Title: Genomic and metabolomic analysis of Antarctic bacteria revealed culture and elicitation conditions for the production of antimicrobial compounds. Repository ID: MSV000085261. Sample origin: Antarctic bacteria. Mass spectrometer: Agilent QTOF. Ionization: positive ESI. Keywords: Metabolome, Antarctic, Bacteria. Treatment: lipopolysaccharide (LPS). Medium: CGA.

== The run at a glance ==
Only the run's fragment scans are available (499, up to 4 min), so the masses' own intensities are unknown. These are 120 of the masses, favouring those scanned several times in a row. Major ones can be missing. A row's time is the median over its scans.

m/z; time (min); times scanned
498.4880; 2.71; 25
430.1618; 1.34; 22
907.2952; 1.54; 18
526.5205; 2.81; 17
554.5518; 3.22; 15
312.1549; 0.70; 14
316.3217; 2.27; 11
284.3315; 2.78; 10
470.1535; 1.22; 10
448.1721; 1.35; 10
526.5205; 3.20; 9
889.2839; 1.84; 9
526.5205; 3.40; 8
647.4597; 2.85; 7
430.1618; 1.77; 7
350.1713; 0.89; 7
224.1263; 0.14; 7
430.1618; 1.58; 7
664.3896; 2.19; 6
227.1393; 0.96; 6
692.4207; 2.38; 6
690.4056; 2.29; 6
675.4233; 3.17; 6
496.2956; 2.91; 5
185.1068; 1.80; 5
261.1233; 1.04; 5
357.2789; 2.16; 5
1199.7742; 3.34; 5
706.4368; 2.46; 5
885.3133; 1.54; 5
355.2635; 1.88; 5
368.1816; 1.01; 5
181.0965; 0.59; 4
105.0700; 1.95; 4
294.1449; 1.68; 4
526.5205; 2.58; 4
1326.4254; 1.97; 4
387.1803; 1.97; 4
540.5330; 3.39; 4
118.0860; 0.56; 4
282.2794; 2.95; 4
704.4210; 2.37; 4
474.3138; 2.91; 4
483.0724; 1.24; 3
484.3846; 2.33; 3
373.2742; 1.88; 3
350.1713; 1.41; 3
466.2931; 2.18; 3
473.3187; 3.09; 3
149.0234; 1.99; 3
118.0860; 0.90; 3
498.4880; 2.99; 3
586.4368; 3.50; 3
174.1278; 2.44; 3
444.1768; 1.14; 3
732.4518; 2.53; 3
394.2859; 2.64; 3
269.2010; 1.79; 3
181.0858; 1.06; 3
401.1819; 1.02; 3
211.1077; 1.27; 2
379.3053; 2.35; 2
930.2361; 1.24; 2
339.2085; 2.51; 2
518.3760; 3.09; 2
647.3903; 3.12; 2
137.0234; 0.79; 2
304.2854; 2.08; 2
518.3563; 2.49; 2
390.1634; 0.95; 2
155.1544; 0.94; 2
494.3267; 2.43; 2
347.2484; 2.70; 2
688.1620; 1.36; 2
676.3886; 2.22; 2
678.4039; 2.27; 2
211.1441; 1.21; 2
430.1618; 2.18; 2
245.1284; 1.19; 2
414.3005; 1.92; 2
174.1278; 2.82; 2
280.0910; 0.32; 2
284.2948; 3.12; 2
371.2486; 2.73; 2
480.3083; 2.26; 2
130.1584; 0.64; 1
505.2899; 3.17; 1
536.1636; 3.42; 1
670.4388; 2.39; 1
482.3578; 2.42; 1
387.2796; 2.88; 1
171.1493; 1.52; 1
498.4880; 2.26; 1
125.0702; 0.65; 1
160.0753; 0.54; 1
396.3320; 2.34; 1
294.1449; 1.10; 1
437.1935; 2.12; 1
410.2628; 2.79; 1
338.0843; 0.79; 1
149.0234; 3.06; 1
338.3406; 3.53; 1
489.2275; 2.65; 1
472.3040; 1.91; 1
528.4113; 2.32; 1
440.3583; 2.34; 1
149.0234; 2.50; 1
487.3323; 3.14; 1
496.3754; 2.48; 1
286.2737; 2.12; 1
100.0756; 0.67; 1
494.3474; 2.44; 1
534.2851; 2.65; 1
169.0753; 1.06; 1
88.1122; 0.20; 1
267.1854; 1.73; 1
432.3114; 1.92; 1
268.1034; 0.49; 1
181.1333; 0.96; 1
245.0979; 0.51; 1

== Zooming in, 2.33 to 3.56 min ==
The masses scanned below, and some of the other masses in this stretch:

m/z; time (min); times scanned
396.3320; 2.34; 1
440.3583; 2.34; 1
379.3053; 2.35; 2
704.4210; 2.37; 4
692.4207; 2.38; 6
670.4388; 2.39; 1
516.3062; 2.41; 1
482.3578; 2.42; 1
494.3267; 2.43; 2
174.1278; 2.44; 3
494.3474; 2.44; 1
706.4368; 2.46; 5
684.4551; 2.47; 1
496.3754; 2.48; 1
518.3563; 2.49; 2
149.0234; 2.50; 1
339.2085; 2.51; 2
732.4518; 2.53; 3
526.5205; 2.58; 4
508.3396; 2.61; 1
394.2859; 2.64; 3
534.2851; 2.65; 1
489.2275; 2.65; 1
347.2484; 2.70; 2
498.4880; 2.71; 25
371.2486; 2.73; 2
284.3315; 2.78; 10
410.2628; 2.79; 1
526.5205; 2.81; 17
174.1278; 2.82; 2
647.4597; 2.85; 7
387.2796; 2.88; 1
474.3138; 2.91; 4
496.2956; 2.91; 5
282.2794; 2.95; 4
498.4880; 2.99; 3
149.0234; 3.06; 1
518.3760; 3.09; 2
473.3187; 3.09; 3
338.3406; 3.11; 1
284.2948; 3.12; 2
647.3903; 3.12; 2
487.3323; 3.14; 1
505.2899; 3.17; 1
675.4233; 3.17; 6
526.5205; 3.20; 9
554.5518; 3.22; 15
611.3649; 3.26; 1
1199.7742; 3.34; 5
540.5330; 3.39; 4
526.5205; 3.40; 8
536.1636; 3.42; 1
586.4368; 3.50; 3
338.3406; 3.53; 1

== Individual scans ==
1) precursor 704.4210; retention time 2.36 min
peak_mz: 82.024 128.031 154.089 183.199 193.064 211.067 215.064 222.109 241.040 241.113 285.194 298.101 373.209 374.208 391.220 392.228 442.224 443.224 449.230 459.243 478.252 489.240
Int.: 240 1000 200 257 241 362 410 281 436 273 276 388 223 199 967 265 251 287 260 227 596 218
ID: Tentative formulas, best first: C37H64NNaO8P+, score 0.09.

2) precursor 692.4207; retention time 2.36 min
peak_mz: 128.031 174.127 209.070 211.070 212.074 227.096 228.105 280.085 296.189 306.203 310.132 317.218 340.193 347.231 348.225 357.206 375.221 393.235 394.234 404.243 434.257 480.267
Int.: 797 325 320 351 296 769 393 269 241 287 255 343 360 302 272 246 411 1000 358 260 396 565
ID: C33H59N5NaO9+; most likely C33H59N5O9 as [M+Na]+. No structure assigned. This scan alone may not settle the call. Estimated probability 0.83.
Chance of each structure for C33H59N5O9 [M+Na]+: 11% Stephensiolide I, CCCCCCCCCCCC(=O)NC1C(=O)NC(CO)C(=O)NC(CO)C(=O)NC(C(C)C)C(=O)NC(C(C)CC)C(=O)OC1C | 89% none of these
Peak formulas, by exact mass: 296.189: C17H22N5+ | 227.096: C5H15N4O6+ | 209.070: C13H9N2O+ | 174.127: C12H16N+ | 128.031: C3H7NNaO3+

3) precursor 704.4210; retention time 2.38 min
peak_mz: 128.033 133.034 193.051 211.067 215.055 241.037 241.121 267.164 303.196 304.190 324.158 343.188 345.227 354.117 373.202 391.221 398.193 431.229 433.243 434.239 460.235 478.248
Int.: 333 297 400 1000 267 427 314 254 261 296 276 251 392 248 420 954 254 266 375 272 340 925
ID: Unassigned.

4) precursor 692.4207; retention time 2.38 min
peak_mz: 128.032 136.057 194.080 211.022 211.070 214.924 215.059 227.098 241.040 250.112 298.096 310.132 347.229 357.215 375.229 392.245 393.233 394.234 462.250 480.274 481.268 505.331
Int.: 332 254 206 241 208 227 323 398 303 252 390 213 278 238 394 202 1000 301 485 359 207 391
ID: C33H59N5NaO9+; most likely C33H59N5O9 as [M+Na]+. No structure assigned. This scan alone may not settle the call. Estimated probability 0.70.
Peak formulas, by exact mass: 481.268: C23H37N4O7+ | 128.032: C3H7NNaO3+

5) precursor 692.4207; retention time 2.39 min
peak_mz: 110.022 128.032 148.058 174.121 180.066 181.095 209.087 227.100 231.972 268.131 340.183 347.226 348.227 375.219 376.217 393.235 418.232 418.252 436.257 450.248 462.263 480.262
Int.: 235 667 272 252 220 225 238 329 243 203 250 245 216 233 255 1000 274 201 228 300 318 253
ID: C33H59N5NaO9+; most likely C33H59N5O9 as [M+Na]+. No structure assigned. This scan alone may not settle the call. Estimated probability 0.78.
Peak formulas, by exact mass: 181.095: C7H14N2NaO2+ | 180.066: C9H10NO3+ | 110.022: C3H5NNaO2+

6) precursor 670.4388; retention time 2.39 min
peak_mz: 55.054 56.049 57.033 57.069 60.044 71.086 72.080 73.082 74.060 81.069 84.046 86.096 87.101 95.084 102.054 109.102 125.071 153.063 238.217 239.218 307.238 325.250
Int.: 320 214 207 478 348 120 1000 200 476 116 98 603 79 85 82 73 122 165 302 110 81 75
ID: Appears at about the same time as scan 2, and together they fit one molecule, C33H59N5O9, as [M+Na]+ there and [M+H]+ here. [M+H]+ of C33H59N5O9; a weak lead is Stephensiolide I, CCCCCCCCCCCC(=O)NC1C(=O)NC(CO)C(=O)NC(CO)C(=O)NC(C(C)C)C(=O)NC(C(C)CC)C(=O)OC1C or something close to it. Estimated probability 0.50. Class: Peptidomimetics.
Chance of each structure for C33H59N5O9 [M+H]+: 37% Stephensiolide I, CCCCCCCCCCCC(=O)NC1C(=O)NC(CO)C(=O)NC(CO)C(=O)NC(C(C)C)C(=O)NC(C(C)CC)C(=O)OC1C | 63% none of these
Peak formulas, by exact mass: 307.238: C18H31N2O2+ | 238.217: C15H28NO+ | 125.071: C6H9N2O+ | 109.102: C8H13+ | 102.054: C4H8NO2+ | 95.084: C7H11+ | 86.096: C5H12N+ | 81.069: C6H9+ | 74.060: C3H8NO+ | 72.080: C4H10N+ | 71.086: C5H11+ | 60.044: C2H6NO+ | 57.069: C4H9+ | 57.033: C3H5O+ | 56.049: C3H6N+ | 55.054: C4H7+

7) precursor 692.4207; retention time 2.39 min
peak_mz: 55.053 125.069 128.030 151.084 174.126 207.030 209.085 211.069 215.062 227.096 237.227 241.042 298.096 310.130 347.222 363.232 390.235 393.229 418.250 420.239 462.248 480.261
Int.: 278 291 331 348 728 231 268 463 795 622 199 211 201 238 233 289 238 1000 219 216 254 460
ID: Comes out with scan 6, and together they fit one molecule, C33H59N5O9, as [M+H]+ there and [M+Na]+ here. So this ion is probably C33H59N5NaO9+.
Peak formulas, by exact mass: 237.227: C13H30N2Na+ | 227.096: C5H15N4O6+ | 151.084: C6H12N2NaO+ | 128.030: C3H7NNaO3+ | 55.053: C4H7+

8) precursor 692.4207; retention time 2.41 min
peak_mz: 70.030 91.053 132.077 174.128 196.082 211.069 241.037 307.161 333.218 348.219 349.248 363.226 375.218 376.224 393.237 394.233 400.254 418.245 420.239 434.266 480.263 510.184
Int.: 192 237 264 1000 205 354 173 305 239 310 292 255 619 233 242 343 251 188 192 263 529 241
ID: Comes out with scan 6, and the two masses fit one molecule, C33H59N5O9, as [M+H]+ there and [M+Na]+ here. That would make the ion C33H59N5NaO9+.
Peak formulas, by exact mass: 434.266: C23H36N3O5+ | 174.128: C12H16N+

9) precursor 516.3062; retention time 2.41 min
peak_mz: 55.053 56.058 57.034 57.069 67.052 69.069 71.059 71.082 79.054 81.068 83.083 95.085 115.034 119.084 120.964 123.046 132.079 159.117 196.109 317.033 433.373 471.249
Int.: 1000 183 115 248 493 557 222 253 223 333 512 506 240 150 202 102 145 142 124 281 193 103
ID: Tentatively the lipid LPE 19:1 (C24H48NO7P, [M+Na]+). This ion alone may not settle the call. Estimated probability 0.52.
Peak formulas, by exact mass: 471.249: C22H41NaO7P+ loss of C2H7N | 159.117: C12H15+ | 132.079: C7H11NNa+ | 95.085: C7H11+ | 79.054: C6H7+ | 69.069: C5H9+ | 57.069: C4H9+ | 57.034: C3H5O+ | 55.053: C4H7+

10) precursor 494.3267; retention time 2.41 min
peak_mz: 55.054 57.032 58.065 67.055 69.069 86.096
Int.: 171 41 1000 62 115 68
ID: Elutes with scan 9, and together they fit one molecule, C24H48NO7P, as [M+Na]+ there and [M+H]+ here. The ion is then C24H49NO7P+.
Peak formulas, by exact mass: 86.096: C5H12N+ | 69.069: C5H9+ | 67.055: C5H7+ | 58.065: C3H8N+ | 57.032: C3H5O+ | 55.054: C4H7+

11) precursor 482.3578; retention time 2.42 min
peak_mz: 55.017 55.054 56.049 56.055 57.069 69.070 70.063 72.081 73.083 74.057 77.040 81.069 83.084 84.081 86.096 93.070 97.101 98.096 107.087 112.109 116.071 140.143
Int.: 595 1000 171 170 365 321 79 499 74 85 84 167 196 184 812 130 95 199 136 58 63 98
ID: Tentative formulas, best first: C24H53NO6P+, score 0.44; C26H48N3O5+, score 0.17; C31H48NO3+, score 0.11. Low-mass fragments fit 140.143 C9H18N+, 116.071 C5H10NO2+, 98.096 C6H12N+, 97.101 C7H13+, 93.070 C7H9+, 86.096 C5H12N+, 84.081 C5H10N+, 83.084 C6H11+, 72.081 C4H10N+, 69.070 C5H9+, 57.069 C4H9+, 56.049 C3H6N+, 55.054 C4H7+, 55.017 C3H3O+. Possible markers: 86.096 (leucine or isoleucine immonium), 84.081 (lysine or pipecolate immonium).

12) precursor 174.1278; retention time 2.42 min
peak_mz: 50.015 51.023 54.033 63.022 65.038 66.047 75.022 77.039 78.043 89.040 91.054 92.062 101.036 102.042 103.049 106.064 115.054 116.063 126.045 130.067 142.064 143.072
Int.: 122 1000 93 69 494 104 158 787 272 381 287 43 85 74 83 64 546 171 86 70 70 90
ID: Ion formula C12H16N+; adduct and structure open. Estimated probability 1.00.
Peak formulas, by exact mass: 115.054: C9H7+ loss of C3H9N | 106.064: C7H8N+ loss of C5H8 | 91.054: C7H7+ loss of C5H9N | 89.040: C7H5+ loss of C5H11N | 77.039: C6H5+ loss of C6H11N | 65.038: C5H5+ | 63.022: C5H3+ | 54.033: C3H4N+ | 51.023: C4H3+

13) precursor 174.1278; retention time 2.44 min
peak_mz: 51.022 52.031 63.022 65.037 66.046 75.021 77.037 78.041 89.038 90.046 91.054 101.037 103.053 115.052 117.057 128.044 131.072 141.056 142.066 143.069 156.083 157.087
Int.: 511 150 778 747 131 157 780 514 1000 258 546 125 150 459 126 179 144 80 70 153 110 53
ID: [M+H]+ of C12H15N; best candidate, uncertain: 2,2,4-Trimethyl-1,2-dihydroquinoline, CC1=CC(C)(C)Nc2ccccc21. Estimated probability 0.55.
Chance of each structure for C12H15N [M+H]+: 55% 2,2,4-Trimethyl-1,2-dihydroquinoline, CC1=CC(C)(C)Nc2ccccc21 | 45% none of these
Peak formulas, by exact mass: 103.053: C8H7+ loss of C4H9N | 101.037: C8H5+ loss of C4H11N | 91.054: C7H7+ loss of C5H9N | 89.038: C7H5+ loss of C5H11N | 77.037: C6H5+ loss of C6H11N | 65.037: C5H5+ | 63.022: C5H3+ | 51.022: C4H3+

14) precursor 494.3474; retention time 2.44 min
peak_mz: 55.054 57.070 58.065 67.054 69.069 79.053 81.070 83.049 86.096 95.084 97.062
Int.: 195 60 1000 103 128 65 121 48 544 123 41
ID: Tentative formulas, best first: C28H48NO6+, score 0.53. Top candidate: [M+H]+ of C28H47NO6. Assuming C28H48NO6+: fragment formulas: 95.084 C7H11+, 86.096 C5H12N+, 83.049 C5H7O+, 81.070 C6H9+, 79.053 C6H7+, 69.069 C5H9+, 67.054 C5H7+, 58.065 C3H8N+, 57.070 C4H9+, 55.054 C4H7+.

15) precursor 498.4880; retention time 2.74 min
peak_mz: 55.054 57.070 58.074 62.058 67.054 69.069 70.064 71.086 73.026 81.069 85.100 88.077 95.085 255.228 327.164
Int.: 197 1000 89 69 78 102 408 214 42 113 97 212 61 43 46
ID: Ion formula C31H64NO3+; adduct and structure open. Estimated probability 0.93.
Peak formulas, by exact mass: 95.085: C7H11+ | 85.100: C6H13+ | 81.069: C6H9+ | 71.086: C5H11+ | 69.069: C5H9+ | 67.054: C5H7+ | 57.070: C4H9+ | 55.054: C4H7+

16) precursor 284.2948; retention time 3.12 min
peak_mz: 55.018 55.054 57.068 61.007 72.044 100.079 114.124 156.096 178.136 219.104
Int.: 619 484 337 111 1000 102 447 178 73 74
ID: Tentative composition C18H38NO+. Estimated probability 0.73.
Peak formulas, by exact mass: 72.044: C3H6NO+ | 57.068: C4H9+ | 55.054: C4H7+ | 55.018: C3H3O+

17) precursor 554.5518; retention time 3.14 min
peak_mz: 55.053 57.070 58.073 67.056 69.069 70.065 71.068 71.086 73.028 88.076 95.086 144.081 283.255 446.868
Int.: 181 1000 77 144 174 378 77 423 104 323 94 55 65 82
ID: Tentative composition C35H72NO3+. Estimated probability 0.88.
Peak formulas, by exact mass: 95.086: C7H11+ | 73.028: C3H5O2+ | 71.086: C5H11+ | 69.069: C5H9+ | 57.070: C4H9+ | 55.053: C4H7+

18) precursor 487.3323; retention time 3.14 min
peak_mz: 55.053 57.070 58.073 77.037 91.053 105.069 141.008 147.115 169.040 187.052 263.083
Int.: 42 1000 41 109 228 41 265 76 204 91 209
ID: Ion formula C30H48O3P+; adduct and structure open. Estimated probability 0.99. Class: Benzene and substituted derivatives.
Peak formulas, by exact mass: 105.069: C8H9+ | 91.053: C7H7+ | 77.037: C6H5+ | 57.070: C4H9+ | 55.053: C4H7+

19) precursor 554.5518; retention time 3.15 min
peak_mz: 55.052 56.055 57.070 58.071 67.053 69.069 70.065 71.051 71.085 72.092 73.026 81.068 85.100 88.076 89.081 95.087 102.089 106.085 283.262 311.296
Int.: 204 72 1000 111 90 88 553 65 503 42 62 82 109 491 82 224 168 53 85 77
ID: Tentative composition C35H72NO3+. Estimated probability 0.88.
Peak formulas, by exact mass: 311.296: C20H39O2+ | 283.262: C18H35O2+ | 95.087: C7H11+ | 85.100: C6H13+ | 81.068: C6H9+ | 71.085: C5H11+ | 69.069: C5H9+ | 67.053: C5H7+ | 57.070: C4H9+

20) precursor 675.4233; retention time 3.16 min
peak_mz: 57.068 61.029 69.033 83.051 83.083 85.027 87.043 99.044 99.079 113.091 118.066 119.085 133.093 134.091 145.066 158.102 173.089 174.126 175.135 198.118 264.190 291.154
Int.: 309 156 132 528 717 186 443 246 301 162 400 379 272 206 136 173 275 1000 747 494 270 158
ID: Low-mass fragments fit 119.085 C9H11+, 87.043 C4H7O2+, 61.029 C2H5O2+.

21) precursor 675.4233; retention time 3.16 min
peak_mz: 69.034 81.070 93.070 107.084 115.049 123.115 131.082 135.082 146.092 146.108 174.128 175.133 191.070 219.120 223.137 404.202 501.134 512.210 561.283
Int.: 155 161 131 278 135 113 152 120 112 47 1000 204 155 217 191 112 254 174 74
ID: Low-mass fragments fit 115.049 C4H7N2O2+, 93.070 C7H9+.

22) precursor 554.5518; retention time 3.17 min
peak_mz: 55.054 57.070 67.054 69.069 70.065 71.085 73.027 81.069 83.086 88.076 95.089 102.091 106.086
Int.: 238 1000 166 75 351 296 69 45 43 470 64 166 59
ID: Tentative composition C35H72NO3+. Estimated probability 0.88.
Peak formulas, by exact mass: 83.086: C6H11+ | 81.069: C6H9+ | 73.027: C3H5O2+ | 71.085: C5H11+ | 69.069: C5H9+ | 67.054: C5H7+ | 57.070: C4H9+ | 55.054: C4H7+

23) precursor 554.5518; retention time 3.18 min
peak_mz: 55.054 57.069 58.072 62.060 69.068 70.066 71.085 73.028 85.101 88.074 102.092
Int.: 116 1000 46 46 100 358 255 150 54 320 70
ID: Tentative composition C35H72NO3+. Estimated probability 0.88.
Peak formulas, by exact mass: 85.101: C6H13+ | 73.028: C3H5O2+ | 71.085: C5H11+ | 69.068: C5H9+ | 57.069: C4H9+ | 55.054: C4H7+

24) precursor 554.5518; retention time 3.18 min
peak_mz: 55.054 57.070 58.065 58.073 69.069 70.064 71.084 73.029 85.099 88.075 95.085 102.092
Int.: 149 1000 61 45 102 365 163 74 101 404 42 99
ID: Tentative composition C35H72NO3+. Estimated probability 0.88.
Peak formulas, by exact mass: 95.085: C7H11+ | 85.099: C6H13+ | 73.029: C3H5O2+ | 71.084: C5H11+ | 69.069: C5H9+ | 57.070: C4H9+ | 55.054: C4H7+

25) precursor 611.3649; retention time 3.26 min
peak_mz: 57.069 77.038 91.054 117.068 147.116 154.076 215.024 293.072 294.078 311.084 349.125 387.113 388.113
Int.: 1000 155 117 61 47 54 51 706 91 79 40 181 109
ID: C40H52O3P+; most likely C40H51O3P as [M+H]+. No structure assigned. Estimated probability 0.96. Class: Benzene and substituted derivatives.
Chance of each structure for C40H51O3P [M+H]+: 7% CC(C)(C)c1ccc(OP(=O)(Oc2ccc(C(C)(C)C)cc2C(C)(C)C)c2ccc(-c3ccccc3)cc2)c(C(C)(C)C)c1 | 5% CC(C)(C)c1ccc(OP(Oc2ccccc2-c2ccccc2)Oc2ccc(C(C)(C)C)cc2C(C)(C)C)c(C(C)(C)C)c1 (in silico) | 3% CC(C)(C)c1ccc(OP(Oc2ccc(-c3ccccc3)cc2)Oc2ccc(C(C)(C)C)cc2C(C)(C)C)c(C(C)(C)C)c1 (in silico) | 85% none of these
Peak formulas, by exact mass: 387.113: C24H20O3P+ | 147.116: C11H15+ | 117.068: C9H9+ | 91.054: C7H7+ | 77.038: C6H5+ | 57.069: C4H9+

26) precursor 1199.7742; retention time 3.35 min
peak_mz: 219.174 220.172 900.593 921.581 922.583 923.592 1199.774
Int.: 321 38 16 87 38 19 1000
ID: Best structure, with high confidence: Antioxidant 1010, CC(C)(C)c1cc(CCC(=O)OCC(COC(=O)CCc2cc(C(C)(C)C)c(O)c(C(C)(C)C)c2)(COC(=O)CCc2cc(C(C)(C)C)c(O)c(C(C)(C)C)c2)COC(=O)CCc2cc(C(C)(C)C)c(O)c(C(C)(C)C)c2)cc(C(C)(C)C)c1O (C73H108O12, [M+Na]+). Estimated probability 0.92.
Chance of each structure for C73H108O12 [M+Na]+: 92% Antioxidant 1010, CC(C)(C)c1cc(CCC(=O)OCC(COC(=O)CCc2cc(C(C)(C)C)c(O)c(C(C)(C)C)c2)(COC(=O)CCc2cc(C(C)(C)C)c(O)c(C(C)(C)C)c2)COC(=O)CCc2cc(C(C)(C)C)c(O)c(C(C)(C)C)c2)cc(C(C)(C)C)c1O | 8% none of these
Peak formulas, by exact mass: 1199.774: C73H108NaO12+ (precursor) | 219.174: C15H23O+

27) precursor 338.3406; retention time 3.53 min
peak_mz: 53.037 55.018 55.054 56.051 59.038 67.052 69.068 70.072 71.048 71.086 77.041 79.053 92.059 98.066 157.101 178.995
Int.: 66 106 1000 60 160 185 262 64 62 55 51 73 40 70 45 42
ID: Ion formula C22H44NO+; adduct and structure open. Estimated probability 0.99.
Peak formulas, by exact mass: 79.053: C6H7+ | 71.086: C5H11+ | 71.048: C4H7O+ | 69.068: C5H9+ | 67.052: C5H7+ | 56.051: C3H6N+ | 55.054: C4H7+ | 55.018: C3H3O+ | 53.037: C4H5+

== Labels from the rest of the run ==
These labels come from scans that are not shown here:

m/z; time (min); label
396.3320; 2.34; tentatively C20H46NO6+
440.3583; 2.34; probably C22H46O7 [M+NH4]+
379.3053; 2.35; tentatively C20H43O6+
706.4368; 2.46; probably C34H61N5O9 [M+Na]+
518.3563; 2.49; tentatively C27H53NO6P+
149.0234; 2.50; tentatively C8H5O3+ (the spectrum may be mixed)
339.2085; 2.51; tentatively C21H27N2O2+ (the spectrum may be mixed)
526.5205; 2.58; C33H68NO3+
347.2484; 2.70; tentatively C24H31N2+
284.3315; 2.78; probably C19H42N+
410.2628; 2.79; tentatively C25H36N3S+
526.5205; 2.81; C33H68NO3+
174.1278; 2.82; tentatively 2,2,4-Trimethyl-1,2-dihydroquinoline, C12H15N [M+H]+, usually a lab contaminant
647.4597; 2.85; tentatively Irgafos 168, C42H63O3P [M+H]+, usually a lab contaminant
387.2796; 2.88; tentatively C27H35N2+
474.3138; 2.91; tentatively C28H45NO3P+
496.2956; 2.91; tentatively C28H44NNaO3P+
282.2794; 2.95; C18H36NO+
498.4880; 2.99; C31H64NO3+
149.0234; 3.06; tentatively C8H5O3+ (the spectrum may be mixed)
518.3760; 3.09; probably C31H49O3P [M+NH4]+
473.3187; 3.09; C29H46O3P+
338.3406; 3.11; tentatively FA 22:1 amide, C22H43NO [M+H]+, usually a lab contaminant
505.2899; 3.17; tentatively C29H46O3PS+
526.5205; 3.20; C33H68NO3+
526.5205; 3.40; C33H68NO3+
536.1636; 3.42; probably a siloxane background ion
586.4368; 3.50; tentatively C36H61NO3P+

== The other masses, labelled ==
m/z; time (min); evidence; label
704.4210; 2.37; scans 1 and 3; unlabelled
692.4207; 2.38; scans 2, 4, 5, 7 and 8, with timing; probably [M+Na]+ of the molecule that gives 670.4388 (tentatively Stephensiolide I or an isomer)
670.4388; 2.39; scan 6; tentatively Stephensiolide I or an isomer, C33H59N5O9 [M+H]+
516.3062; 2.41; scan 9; tentatively LPE 19:1, C24H48NO7P [M+Na]+
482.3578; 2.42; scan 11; unlabelled
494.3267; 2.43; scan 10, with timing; probably [M+H]+ of the molecule that gives 516.3062 (tentatively LPE 19:1)
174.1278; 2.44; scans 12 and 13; tentatively 2,2,4-Trimethyl-1,2-dihydroquinoline, C12H15N [M+H]+, usually a lab contaminant
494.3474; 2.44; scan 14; unlabelled
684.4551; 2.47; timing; probably [M+H]+ of the molecule that gives 706.4368 (C34H61N5O9)
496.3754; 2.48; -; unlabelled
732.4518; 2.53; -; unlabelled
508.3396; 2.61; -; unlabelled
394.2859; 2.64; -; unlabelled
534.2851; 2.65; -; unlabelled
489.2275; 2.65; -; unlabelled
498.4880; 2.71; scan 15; C31H64NO3+
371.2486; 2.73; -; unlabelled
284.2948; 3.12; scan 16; tentatively C18H38NO+
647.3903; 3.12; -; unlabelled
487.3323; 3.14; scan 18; C30H48O3P+
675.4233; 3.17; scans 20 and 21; unlabelled
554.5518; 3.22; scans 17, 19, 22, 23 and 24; tentatively C35H72NO3+
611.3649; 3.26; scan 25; probably C40H51O3P [M+H]+
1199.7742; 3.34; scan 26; Antioxidant 1010, C73H108O12 [M+Na]+, usually a lab contaminant
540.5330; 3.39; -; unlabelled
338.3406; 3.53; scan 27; C22H44NO+

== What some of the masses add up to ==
- At 2.39 min, 2 masses probably come from one molecule, tentatively Stephensiolide I or an isomer (C33H59N5O9): 670.4388 [M+H]+ and 692.4207 [M+Na]+.
- At 2.41 min, 2 masses probably come from one molecule, tentatively LPE 19:1 (C24H48NO7P): 516.3062 [M+Na]+ and 494.3267 [M+H]+.
- At 2.46 min, 2 masses probably come from one molecule, C34H61N5O9: 706.4368 [M+Na]+ and 684.4551 [M+H]+.